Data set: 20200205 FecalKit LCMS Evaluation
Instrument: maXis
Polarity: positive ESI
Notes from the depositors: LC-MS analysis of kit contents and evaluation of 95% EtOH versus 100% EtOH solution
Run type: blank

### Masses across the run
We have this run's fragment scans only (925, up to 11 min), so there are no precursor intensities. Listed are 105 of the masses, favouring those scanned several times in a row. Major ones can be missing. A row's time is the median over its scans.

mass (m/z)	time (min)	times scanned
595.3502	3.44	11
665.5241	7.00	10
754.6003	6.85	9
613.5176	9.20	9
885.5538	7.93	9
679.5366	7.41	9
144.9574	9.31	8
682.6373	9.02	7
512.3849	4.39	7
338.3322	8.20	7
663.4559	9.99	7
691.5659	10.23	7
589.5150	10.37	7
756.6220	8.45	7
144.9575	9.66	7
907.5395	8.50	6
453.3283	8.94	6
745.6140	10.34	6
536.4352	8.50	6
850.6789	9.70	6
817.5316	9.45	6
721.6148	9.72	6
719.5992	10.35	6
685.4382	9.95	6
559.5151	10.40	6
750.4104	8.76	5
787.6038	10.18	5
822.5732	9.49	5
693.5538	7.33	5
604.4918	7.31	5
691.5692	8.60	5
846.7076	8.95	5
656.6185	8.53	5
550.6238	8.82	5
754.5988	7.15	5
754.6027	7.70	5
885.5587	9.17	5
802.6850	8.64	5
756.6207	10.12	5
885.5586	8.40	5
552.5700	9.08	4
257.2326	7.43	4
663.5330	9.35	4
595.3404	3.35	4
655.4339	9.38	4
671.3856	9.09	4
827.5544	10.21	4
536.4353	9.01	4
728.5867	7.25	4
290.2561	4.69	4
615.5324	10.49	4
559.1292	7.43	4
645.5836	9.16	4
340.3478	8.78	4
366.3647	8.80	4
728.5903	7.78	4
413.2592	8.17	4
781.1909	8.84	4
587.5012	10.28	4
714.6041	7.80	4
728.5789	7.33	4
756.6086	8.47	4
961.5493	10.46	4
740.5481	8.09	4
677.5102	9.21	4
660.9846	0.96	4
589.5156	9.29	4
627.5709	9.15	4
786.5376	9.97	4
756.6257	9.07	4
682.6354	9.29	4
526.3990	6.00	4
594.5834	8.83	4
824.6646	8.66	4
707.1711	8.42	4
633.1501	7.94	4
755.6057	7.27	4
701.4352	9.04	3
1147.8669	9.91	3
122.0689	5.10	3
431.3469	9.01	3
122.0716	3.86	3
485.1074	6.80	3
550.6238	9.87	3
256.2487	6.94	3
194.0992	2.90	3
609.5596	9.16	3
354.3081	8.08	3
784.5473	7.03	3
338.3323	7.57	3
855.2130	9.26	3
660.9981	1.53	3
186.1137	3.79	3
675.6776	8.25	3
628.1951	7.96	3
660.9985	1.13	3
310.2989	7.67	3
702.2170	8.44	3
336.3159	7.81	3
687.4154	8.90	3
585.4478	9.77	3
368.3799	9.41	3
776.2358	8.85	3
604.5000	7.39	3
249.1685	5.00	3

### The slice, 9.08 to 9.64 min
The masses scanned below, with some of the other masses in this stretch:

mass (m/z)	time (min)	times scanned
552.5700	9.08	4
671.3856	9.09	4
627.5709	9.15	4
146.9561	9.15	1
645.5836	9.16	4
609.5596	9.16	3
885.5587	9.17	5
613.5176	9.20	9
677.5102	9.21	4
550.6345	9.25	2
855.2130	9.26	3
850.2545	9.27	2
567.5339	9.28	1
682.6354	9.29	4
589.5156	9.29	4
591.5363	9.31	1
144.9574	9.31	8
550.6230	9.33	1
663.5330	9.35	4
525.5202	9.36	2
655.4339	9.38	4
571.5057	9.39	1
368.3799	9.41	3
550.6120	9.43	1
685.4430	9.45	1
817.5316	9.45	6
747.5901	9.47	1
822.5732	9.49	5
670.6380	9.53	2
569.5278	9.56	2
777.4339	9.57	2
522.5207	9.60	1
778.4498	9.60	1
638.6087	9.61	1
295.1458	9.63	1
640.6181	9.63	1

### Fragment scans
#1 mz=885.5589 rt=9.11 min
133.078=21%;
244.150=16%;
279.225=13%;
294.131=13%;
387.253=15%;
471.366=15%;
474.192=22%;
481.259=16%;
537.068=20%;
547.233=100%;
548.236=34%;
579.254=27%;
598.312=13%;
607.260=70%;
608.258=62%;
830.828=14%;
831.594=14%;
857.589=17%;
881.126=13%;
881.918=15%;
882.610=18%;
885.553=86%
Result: Tentative composition C55H73N4O6+.

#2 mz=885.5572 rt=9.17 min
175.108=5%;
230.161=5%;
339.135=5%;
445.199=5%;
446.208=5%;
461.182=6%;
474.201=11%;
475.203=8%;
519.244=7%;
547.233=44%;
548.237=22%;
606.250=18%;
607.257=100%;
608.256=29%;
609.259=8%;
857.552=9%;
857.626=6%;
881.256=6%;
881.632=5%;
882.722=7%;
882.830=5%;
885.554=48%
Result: C55H73N4O6+; most likely C55H72N4O6 as [M+H]+. No structure assigned. Confidence 0.84. Likely class: Tetrapyrroles and derivatives.
Peak assignments:
- 885.554 precursor
- 607.257 C35H35N4O6+
- 606.250 C35H34N4O6+•
- 547.233 C33H31N4O4+
- 475.203 C31H27N2O3+
- 474.201 C27H28N3O5+
- 461.182 C25H25N4O5+
- 446.208 C26H28N3O4+
- 339.135 C19H19N2O4+
- 175.108 C7H15N2O3+

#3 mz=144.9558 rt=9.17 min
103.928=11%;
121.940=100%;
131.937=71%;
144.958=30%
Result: Likely inorganic or metal-containing ion. Confidence 0.80.

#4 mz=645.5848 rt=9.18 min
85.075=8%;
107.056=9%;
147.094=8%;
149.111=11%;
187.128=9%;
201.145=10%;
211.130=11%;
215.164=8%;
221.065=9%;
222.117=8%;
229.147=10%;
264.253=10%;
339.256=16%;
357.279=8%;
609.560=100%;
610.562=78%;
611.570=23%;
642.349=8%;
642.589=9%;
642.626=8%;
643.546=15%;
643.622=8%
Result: Tentative composition C42H77O4+.

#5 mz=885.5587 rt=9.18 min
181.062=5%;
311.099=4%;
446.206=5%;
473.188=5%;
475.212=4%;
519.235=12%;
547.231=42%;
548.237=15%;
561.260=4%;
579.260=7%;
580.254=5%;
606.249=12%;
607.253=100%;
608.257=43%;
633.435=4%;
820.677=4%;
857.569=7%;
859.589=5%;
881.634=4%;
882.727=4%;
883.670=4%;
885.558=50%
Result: C55H73N4O6+; most likely C55H72N4O6 as [M+H]+. No structure assigned. Confidence 0.85. Likely class: Tetrapyrroles and derivatives.
Peak assignments:
- 885.558 precursor
- 633.435 C38H57N4O4+
- 607.253 C35H35N4O6+
- 606.249 C35H34N4O6+•
- 579.260 C34H35N4O5+
- 547.231 C33H31N4O4+
- 519.235 C29H33N3O6+•
- 446.206 C26H28N3O4+
- 181.062 C8H9N2O3+

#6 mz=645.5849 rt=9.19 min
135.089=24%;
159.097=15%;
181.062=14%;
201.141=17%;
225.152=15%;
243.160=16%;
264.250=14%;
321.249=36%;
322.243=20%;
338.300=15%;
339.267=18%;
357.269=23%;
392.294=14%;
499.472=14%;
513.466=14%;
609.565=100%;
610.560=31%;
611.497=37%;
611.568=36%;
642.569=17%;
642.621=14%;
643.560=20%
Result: Tentative composition C42H77O4+. Much of the strong signal is not assigned to this ion.

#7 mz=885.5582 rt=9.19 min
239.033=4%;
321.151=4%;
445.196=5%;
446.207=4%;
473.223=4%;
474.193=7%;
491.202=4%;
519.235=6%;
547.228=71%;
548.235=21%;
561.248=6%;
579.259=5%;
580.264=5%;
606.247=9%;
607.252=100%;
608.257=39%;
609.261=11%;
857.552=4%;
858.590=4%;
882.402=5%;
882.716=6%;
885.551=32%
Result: C55H73N4O6+; most likely C55H72N4O6 as [M+H]+. No structure assigned.

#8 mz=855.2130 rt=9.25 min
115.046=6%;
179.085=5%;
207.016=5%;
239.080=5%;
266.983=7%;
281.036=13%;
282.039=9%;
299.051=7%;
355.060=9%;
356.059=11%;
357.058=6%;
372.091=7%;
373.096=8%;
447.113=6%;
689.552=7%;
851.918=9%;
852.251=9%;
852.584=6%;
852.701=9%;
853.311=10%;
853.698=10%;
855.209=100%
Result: Tentative composition C42H40NaO18+. This scan alone may not settle the call. Confidence 0.78.
Peak assignments:
- 855.209 precursor
- 357.058 C16H14NaO8+
- 299.051 C14H12NaO6+
- 179.085 C14H11+

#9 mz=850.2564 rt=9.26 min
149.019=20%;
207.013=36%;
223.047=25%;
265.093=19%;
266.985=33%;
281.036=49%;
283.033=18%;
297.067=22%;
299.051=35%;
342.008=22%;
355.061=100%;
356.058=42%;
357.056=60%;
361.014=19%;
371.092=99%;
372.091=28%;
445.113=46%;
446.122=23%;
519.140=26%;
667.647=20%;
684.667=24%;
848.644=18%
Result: Tentative composition C42H44NO18+. This ion alone may not settle the call. Confidence 0.72.
Peak assignments:
- 519.140 C17H29NO17+•
- 446.122 C25H20NO7+
- 445.113 C22H21O10+
- 372.091 C15H18NO10+
- 371.092 C23H15O5+
- 356.058 C11H16O13+•
- 342.008 C12H8NO11+
- 283.033 C11H9NO8+•
- 266.985 C6H5NO11+•
- 265.093 C10H17O8+
- 223.047 C10H9NO5+•
- 207.013 C6H7O8+

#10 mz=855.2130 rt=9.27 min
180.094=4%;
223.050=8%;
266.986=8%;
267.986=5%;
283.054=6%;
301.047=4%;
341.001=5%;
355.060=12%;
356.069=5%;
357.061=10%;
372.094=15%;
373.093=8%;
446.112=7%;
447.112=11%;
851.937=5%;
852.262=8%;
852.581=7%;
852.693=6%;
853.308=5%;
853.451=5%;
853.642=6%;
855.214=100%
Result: Tentative composition C42H40NaO18+.

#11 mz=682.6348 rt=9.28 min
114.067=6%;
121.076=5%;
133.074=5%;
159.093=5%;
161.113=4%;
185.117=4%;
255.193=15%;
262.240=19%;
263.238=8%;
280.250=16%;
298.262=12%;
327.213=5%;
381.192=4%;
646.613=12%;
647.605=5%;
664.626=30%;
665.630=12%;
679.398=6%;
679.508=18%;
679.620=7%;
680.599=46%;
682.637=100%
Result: Fragments with one fitting formula: 121.076 C7H9N2+. No confident formula. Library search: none.

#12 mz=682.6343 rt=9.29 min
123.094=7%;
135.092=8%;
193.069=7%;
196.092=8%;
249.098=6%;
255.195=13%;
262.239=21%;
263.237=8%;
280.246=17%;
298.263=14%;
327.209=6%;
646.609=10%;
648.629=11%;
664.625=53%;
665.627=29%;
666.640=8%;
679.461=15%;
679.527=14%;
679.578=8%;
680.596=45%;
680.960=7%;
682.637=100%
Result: Losses from the precursor: 2 H2O to 646.609. Fragments with one fitting formula: 135.092 C8H11N2+. No confident formula. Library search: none.

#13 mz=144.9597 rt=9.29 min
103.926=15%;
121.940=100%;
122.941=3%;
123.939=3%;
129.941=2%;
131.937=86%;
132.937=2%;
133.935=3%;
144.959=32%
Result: Likely inorganic or metal-containing ion. Confidence 0.80.

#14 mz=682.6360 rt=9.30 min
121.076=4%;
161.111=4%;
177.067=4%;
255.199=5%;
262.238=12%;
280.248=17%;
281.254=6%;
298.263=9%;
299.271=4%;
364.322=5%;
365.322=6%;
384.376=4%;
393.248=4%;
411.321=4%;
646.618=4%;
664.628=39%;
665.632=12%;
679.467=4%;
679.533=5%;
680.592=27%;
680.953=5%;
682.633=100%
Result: Tentative composition C42H84NO5+.

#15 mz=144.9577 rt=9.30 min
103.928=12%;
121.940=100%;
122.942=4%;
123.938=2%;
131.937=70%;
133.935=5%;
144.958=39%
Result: Likely inorganic or metal-containing ion. Confidence 0.80.

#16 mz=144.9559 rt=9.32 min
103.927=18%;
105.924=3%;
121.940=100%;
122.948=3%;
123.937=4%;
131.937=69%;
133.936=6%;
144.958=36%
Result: Likely inorganic or metal-containing ion. Confidence 0.80.

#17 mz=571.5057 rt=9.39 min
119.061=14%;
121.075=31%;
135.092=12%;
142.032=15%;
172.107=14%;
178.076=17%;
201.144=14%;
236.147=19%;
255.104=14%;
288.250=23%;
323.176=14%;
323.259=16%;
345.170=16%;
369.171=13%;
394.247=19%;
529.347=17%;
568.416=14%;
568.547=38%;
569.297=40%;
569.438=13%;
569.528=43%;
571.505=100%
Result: Fragments with one fitting formula: 172.107 C7H14N3O2+, 135.092 C8H11N2+. No confident formula. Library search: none.

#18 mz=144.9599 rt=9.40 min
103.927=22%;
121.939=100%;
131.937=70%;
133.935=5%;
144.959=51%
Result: Likely inorganic or metal-containing ion. Confidence 0.80.

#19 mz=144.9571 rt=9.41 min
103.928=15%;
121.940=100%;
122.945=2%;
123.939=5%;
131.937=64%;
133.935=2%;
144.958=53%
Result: Likely inorganic or metal-containing ion. Confidence 0.80.

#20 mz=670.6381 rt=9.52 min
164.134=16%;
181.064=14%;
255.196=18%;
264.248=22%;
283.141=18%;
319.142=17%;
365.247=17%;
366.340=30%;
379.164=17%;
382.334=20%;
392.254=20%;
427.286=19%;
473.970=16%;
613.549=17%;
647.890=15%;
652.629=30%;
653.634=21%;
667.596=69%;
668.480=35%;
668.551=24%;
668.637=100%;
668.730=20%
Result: Tentative composition C41H84NO5+. Much of the strong signal is not assigned to this ion.

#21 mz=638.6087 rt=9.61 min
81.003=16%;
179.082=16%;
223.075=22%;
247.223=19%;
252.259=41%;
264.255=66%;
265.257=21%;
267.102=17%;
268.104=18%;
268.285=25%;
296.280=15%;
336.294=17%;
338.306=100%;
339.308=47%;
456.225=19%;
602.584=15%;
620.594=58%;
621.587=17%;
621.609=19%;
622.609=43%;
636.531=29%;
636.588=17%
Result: Losses from the precursor: H2O to 620.594, 2 H2O to 602.584. No confident formula. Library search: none.

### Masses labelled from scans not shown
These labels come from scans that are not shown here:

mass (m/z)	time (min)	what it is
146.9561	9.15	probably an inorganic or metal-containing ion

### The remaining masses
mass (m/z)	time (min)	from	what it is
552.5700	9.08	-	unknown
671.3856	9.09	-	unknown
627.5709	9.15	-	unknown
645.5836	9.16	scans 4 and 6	tentatively C42H77O4+
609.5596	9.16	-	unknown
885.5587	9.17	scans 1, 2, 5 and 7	probably C55H72N4O6 [M+H]+
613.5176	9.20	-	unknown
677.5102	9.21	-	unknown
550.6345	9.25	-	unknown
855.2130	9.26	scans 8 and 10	tentatively C42H40NaO18+
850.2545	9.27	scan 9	tentatively C42H44NO18+
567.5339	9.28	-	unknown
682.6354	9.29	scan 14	tentatively C42H84NO5+
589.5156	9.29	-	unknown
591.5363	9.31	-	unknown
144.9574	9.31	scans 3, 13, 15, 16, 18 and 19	probably an inorganic or metal-containing ion
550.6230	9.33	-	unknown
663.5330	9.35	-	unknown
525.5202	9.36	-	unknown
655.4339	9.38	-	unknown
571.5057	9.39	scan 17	unknown
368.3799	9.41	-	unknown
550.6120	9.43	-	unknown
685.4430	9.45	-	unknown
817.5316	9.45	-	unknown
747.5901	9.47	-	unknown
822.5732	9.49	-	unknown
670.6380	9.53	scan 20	tentatively C41H84NO5+ (the spectrum may be mixed)
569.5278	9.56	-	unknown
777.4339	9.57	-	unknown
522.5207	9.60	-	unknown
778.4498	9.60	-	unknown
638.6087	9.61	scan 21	unknown
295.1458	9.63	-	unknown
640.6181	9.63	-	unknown